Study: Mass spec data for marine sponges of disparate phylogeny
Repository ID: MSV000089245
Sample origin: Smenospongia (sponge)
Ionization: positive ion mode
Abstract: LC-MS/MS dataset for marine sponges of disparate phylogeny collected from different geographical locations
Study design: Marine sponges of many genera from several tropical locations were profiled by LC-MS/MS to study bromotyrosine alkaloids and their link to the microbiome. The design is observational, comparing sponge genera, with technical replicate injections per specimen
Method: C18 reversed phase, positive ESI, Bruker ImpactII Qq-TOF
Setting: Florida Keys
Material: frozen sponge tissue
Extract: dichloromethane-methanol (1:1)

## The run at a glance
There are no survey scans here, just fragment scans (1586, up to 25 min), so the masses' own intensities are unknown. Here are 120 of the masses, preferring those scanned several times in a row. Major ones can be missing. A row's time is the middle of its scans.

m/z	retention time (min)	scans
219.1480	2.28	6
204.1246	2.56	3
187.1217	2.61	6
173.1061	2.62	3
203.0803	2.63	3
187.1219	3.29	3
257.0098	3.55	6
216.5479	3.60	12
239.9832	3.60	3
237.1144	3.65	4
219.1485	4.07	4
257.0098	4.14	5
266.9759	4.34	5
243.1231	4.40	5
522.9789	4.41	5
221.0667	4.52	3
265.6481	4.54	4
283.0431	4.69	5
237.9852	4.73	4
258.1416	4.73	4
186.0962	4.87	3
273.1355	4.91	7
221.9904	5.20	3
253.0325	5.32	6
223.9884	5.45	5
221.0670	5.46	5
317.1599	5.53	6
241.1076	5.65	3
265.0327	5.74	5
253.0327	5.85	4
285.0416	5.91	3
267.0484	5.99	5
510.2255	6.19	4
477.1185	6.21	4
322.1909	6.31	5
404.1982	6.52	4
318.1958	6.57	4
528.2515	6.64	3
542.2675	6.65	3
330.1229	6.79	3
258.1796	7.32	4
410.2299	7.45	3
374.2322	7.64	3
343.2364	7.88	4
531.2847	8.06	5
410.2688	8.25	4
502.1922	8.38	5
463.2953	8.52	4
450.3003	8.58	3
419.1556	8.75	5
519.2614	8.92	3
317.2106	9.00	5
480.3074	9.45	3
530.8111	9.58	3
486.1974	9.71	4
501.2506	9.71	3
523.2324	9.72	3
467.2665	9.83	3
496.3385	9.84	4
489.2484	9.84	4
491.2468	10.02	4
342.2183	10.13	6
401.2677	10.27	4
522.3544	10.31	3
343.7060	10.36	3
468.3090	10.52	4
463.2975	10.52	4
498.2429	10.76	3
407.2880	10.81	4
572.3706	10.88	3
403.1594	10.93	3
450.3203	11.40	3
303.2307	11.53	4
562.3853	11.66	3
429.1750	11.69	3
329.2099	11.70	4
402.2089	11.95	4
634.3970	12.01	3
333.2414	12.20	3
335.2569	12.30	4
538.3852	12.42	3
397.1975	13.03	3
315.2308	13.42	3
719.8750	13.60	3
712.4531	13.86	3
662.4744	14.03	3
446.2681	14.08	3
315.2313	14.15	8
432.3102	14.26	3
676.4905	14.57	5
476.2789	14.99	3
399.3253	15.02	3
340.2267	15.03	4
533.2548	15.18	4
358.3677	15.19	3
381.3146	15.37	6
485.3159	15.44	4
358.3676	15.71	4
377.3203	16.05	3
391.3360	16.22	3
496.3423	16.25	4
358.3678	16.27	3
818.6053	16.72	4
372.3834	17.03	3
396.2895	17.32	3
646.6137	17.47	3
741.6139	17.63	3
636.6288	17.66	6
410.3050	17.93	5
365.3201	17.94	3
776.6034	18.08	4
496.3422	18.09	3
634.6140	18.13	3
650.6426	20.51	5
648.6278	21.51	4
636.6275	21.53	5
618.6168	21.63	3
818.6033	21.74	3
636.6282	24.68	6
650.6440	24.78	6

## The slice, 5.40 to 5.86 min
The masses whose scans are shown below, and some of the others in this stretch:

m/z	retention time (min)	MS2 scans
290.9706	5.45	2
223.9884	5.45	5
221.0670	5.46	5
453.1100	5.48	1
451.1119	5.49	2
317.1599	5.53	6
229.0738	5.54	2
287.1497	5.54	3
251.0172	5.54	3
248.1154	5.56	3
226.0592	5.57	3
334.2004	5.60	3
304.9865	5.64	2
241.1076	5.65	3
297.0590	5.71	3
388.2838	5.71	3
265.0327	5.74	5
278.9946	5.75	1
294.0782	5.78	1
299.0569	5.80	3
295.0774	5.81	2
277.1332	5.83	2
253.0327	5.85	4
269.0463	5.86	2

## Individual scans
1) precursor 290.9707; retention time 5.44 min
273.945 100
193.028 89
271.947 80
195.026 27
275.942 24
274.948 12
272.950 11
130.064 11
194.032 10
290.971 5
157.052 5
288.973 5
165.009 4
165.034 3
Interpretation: Mass differences fit NH3 to 273.945. Formula: undetermined. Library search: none.

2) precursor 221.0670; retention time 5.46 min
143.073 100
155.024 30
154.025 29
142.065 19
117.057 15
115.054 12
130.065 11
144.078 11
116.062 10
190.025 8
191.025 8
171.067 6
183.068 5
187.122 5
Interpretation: Small ions: 142.065 C10H8N+, 130.065 C9H8N+, 115.054 C9H7+. Formula: undetermined. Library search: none.

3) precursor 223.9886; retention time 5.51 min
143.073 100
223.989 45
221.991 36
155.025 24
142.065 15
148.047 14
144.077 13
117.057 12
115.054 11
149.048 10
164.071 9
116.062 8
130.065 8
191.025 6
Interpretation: Formula: undetermined. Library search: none.

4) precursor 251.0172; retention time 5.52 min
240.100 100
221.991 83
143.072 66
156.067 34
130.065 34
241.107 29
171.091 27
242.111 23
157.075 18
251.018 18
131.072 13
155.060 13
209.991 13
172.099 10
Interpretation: C11H12BrN2+; most likely C11H11BrN2 as [M+H]+. No structure assigned. (p = 0.97).
Peak formulas, by exact mass: 130.065 = C9H8N+ | 131.072 = C9H9N+• | 143.072 = C10H9N+• | 157.075 = C10H9N2+ | 171.091 = C11H11N2+ | 172.099 = C11H12N2+• | 209.991 = C9H9BrN+ | 221.991 = C10H9BrN+ | 251.018 = C11H12BrN2+ (precursor)

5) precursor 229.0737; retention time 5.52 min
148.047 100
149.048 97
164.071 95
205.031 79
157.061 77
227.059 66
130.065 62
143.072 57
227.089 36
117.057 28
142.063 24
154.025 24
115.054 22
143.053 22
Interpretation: Mass differences fit C3H2O3 to 143.072. Small ions: 130.065 C9H8N+. Commonly read as 130.065 (indole methylene), though other structures fit. Formula: undetermined. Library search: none.

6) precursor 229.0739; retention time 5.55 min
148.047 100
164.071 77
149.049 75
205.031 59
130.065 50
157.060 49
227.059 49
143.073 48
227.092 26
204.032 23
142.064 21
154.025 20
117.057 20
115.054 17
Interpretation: Mass differences fit C3H2O3 to 143.073. Formula: undetermined. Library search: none.

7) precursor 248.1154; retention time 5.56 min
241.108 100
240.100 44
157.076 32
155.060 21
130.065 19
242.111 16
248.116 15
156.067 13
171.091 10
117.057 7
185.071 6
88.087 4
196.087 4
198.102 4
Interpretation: Small ions: 171.091 C11H11N2+, 157.076 C10H9N2+, 130.065 C9H8N+. Commonly read as 130.065 (indole methylene), though other structures fit. Formula: undetermined. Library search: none.

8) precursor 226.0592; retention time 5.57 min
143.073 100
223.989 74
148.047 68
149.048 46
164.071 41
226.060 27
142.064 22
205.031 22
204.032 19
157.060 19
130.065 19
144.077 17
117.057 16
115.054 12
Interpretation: Small ions: 157.060 C6H9N2O3+, 142.064 C10H8N+, 130.065 C9H8N+, 115.054 C9H7+. Commonly read as 130.065 (indole methylene), though other structures fit. Formula: undetermined. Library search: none.

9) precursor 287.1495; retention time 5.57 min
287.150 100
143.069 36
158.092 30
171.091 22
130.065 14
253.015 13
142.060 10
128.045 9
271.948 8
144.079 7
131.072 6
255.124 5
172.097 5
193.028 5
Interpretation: Mass differences fit CH4O to 255.124. Ranked ion formulas (unconfirmed): C15H19N4O2+ 0.68. Top candidate: [M+H]+ of C15H18N4O2. Under C15H19N4O2+: assigned ions: 255.124 C14H15N4O+, 171.091 C11H11N2+, 158.092 C6H12N3O2+, 142.060 C5H8N3O2+, 130.065 C9H8N+, 128.045 C4H6N3O2+. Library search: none.

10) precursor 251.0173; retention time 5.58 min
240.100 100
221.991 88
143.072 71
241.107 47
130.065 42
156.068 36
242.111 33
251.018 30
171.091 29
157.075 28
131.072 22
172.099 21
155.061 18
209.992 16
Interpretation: C11H12BrN2+; most likely C11H11BrN2 as [M+H]+. No structure assigned. (p = 0.97).
Peak formulas, by exact mass: 130.065 = C9H8N+ | 131.072 = C9H9N+• | 143.072 = C10H9N+• | 157.075 = C10H9N2+ | 171.091 = C11H11N2+ | 172.099 = C11H12N2+• | 209.992 = C9H9BrN+ | 221.991 = C10H9BrN+ | 251.018 = C11H12BrN2+ (precursor)

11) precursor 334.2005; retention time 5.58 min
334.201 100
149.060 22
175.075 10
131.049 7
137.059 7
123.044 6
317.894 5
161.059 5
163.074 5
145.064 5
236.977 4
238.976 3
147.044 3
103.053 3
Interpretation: Tentative composition C19H28NO4+. (p = 0.78).
Peak formulas, by exact mass: 103.053 = C8H7+ | 123.044 = C7H7O2+ | 131.049 = C9H7O+ | 137.059 = C8H9O2+ | 145.064 = C10H9O+ | 147.044 = C9H7O2+ | 149.060 = C9H9O2+ | 161.059 = C10H9O2+ | 163.074 = C10H11O2+ | 175.075 = C11H11O2+ | 334.201 = C19H28NO4+ (precursor)

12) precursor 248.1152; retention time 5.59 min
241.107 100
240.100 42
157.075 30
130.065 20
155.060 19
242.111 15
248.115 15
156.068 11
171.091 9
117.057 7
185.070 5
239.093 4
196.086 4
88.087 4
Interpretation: Small ions: 171.091 C11H11N2+, 157.075 C10H9N2+, 130.065 C9H8N+. Commonly read as 130.065 (indole methylene), though other structures fit. Formula: undetermined. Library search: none.

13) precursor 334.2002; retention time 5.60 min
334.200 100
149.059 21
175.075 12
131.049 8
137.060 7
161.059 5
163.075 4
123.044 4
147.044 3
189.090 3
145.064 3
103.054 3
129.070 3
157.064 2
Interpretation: Tentative composition C19H28NO4+. (p = 0.78).
Peak formulas, by exact mass: 103.054 = C8H7+ | 123.044 = C7H7O2+ | 129.070 = C10H9+ | 131.049 = C9H7O+ | 137.060 = C8H9O2+ | 145.064 = C10H9O+ | 147.044 = C9H7O2+ | 149.059 = C9H9O2+ | 157.064 = C11H9O+ | 161.059 = C10H9O2+ | 163.075 = C10H11O2+ | 175.075 = C11H11O2+ | 189.090 = C12H13O2+ | 334.200 = C19H28NO4+ (precursor)

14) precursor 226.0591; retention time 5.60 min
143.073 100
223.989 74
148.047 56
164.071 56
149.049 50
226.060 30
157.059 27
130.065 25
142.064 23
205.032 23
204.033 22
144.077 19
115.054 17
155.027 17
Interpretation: Small ions: 142.064 C10H8N+, 130.065 C9H8N+, 115.054 C9H7+. Commonly read as 130.065 (indole methylene), though other structures fit. Formula: undetermined. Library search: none.

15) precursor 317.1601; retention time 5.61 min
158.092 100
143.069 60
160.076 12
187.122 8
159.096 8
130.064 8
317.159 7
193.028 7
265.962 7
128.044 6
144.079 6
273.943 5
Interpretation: Ranked ion formulas (unconfirmed): C16H21N4O3+ 0.78. Top candidate: [M+H]+ of C16H20N4O3. Under C16H21N4O3+: assigned ions: 187.122 C12H15N2+, 160.076 C10H10NO+, 158.092 C6H12N3O2+, 130.064 C9H8N+, 128.044 C4H6N3O2+. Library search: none.

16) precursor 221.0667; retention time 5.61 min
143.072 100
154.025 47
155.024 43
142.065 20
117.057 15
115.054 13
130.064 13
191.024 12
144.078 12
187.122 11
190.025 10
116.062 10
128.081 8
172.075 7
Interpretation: Mass differences fit CH5N to 190.025. Small ions: 142.065 C10H8N+, 130.064 C9H8N+, 115.054 C9H7+. Formula: undetermined. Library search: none.

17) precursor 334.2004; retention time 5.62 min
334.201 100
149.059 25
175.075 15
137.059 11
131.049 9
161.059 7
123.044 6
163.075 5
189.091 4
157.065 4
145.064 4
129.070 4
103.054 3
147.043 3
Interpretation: Tentative composition C19H28NO4+. (p = 0.78).
Peak formulas, by exact mass: 103.054 = C8H7+ | 123.044 = C7H7O2+ | 129.070 = C10H9+ | 131.049 = C9H7O+ | 137.059 = C8H9O2+ | 145.064 = C10H9O+ | 147.043 = C9H7O2+ | 149.059 = C9H9O2+ | 157.065 = C11H9O+ | 161.059 = C10H9O2+ | 163.075 = C10H11O2+ | 175.075 = C11H11O2+ | 189.091 = C12H13O2+ | 334.201 = C19H28NO4+ (precursor)

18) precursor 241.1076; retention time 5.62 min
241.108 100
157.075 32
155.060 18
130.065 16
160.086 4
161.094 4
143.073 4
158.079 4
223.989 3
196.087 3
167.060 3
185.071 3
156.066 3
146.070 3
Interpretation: C13H13N4O+; most likely C13H12N4O as [M+H]+. No structure assigned. (p = 0.87).
Peak formulas, by exact mass: 130.065 = C9H8N+ | 143.073 = C10H9N+• | 146.070 = C8H8N3+ | 155.060 = C10H7N2+ | 157.075 = C10H9N2+ | 160.086 = C9H10N3+ | 161.094 = C9H11N3+• | 167.060 = C11H7N2+ | 185.071 = C11H9N2O+ | 196.087 = C12H10N3+ | 241.108 = C13H13N4O+ (precursor)
Candidates for C13H12N4O [M+H]+, with the chance of each: CN1C(=N)NC(=Cc2c[nH]c3ccccc23)C1=O (0.25) | CNc1nc(O)c(C=C2C=Nc3ccccc32)[nH]1 (0.19) | 5-isoquinolin-4-yl-2-methyliminoimidazolidin-4-one, CN=C1NC(=O)C(c2cncc3ccccc23)N1 (0.07) | CN1C(=N)NC(=O)C1=Cc1c[nH]c2ccccc12 (0.05) | none of these (0.44)

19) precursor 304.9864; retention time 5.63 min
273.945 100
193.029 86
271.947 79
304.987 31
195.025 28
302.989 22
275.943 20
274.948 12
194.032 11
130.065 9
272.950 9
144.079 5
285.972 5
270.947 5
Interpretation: Mass differences fit CH5N to 273.945. Formula: undetermined. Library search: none.

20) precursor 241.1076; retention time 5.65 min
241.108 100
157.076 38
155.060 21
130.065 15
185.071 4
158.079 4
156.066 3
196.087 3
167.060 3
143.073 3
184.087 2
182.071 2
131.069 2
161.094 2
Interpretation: C13H13N4O+; most likely C13H12N4O as [M+H]+. No structure assigned. (p = 0.88).
Peak formulas, by exact mass: 130.065 = C9H8N+ | 155.060 = C10H7N2+ | 157.076 = C10H9N2+ | 167.060 = C11H7N2+ | 182.071 = C11H8N3+ | 184.087 = C11H10N3+ | 185.071 = C11H9N2O+ | 196.087 = C12H10N3+ | 241.108 = C13H13N4O+ (precursor)
Candidates for C13H12N4O [M+H]+, with the chance of each: CN1C(=N)NC(=Cc2c[nH]c3ccccc23)C1=O (0.25) | CNc1nc(O)c(C=C2C=Nc3ccccc32)[nH]1 (0.19) | 5-isoquinolin-4-yl-2-methyliminoimidazolidin-4-one, CN=C1NC(=O)C(c2cncc3ccccc23)N1 (0.07) | CN1C(=N)NC(=O)C1=Cc1c[nH]c2ccccc12 (0.05) | none of these (0.44)

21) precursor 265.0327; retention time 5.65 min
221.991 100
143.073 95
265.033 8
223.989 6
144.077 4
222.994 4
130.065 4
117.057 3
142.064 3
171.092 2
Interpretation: Composition C12H14BrN2+; not identified further. (p = 1.00). Likely class: Indoles and derivatives.
Peak formulas, by exact mass: 143.073 = C10H9N+• | 221.991 = C10H9BrN+ | 265.033 = C12H14BrN2+ (precursor)

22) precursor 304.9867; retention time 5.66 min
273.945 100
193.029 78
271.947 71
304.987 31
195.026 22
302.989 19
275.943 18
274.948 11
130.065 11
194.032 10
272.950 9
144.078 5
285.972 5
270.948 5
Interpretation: Mass differences fit CH5N to 273.945. Formula: undetermined. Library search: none.

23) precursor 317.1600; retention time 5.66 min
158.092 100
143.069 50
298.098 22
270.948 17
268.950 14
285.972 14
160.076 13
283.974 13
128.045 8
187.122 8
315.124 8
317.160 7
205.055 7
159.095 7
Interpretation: Ranked ion formulas (unconfirmed): C16H21N4O3+ 0.12. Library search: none.

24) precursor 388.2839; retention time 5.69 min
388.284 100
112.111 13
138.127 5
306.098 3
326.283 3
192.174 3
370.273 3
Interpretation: Composition C24H38NO3+; not identified further. (p = 1.00).
Peak formulas, by exact mass: 112.111 = C7H14N+ | 138.127 = C9H16N+ | 192.174 = C13H22N+ | 326.283 = C23H36N+ | 370.273 = C24H36NO2+ | 388.284 = C24H38NO3+ (precursor)

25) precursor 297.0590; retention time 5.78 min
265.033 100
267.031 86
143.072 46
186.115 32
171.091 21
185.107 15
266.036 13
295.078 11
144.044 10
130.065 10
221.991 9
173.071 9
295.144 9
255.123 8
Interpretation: C13H18BrN2O+; most likely C13H17BrN2O as [M+H]+. No structure assigned. (p = 0.95).
Peak formulas, by exact mass: 130.065 = C9H8N+ | 143.072 = C10H9N+• | 144.044 = C9H6NO+ | 171.091 = C11H11N2+ | 185.107 = C12H13N2+ | 186.115 = C12H14N2+• | 221.991 = C10H9BrN+ | 265.033 = C12H14BrN2+

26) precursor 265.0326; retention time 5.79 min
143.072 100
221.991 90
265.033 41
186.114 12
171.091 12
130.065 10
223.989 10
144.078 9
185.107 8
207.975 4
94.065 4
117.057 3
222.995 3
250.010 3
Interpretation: C12H14BrN2+; most likely C12H13BrN2 as [M+H]+. No structure assigned. (p = 0.96).
Peak formulas, by exact mass: 130.065 = C9H8N+ | 143.072 = C10H9N+• | 171.091 = C11H11N2+ | 185.107 = C12H13N2+ | 186.114 = C12H14N2+• | 207.975 = C9H7BrN+ | 221.991 = C10H9BrN+ | 265.033 = C12H14BrN2+ (precursor)
Candidates for C12H13BrN2 [M+H]+, with the chance of each: 8-Bromo-2-methyl-2,3,4,5-tetrahydro-1H-pyrido[4,3-b]indole, CN1CCc2[nH]c3ccc(Br)cc3c2C1 (0.08) | 7-bromo-2-methyl-3,4-dihydro-1H-pyrazino[1,2-a]indole, CN1CCn2c(cc3ccc(Br)cc32)C1 (0.04) | none of these (0.88)

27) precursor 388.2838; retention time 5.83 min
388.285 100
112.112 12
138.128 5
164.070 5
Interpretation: Composition C24H38NO3+; not identified further. (p = 0.98).
Peak formulas, by exact mass: 112.112 = C7H14N+ | 138.128 = C9H16N+ | 164.070 = C9H10NO2+ | 388.285 = C24H38NO3+ (precursor)

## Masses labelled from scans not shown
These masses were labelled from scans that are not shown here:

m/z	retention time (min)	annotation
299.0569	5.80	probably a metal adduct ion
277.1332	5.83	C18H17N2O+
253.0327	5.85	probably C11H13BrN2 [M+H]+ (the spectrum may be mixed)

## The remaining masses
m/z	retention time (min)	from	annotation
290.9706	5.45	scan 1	unknown
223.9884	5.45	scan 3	unknown
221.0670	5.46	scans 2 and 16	unknown
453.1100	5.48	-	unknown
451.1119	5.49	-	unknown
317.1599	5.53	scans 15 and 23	unknown
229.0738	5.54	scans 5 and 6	unknown
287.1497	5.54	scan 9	unknown
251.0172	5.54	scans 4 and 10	probably C11H11BrN2 [M+H]+
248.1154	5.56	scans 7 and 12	unknown
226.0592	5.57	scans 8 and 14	unknown
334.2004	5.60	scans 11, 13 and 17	tentatively C19H28NO4+
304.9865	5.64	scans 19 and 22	unknown
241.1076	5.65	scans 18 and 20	probably C13H12N4O [M+H]+
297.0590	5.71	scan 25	probably C13H17BrN2O [M+H]+
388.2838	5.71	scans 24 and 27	C24H38NO3+
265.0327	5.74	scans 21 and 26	probably C12H13BrN2 [M+H]+
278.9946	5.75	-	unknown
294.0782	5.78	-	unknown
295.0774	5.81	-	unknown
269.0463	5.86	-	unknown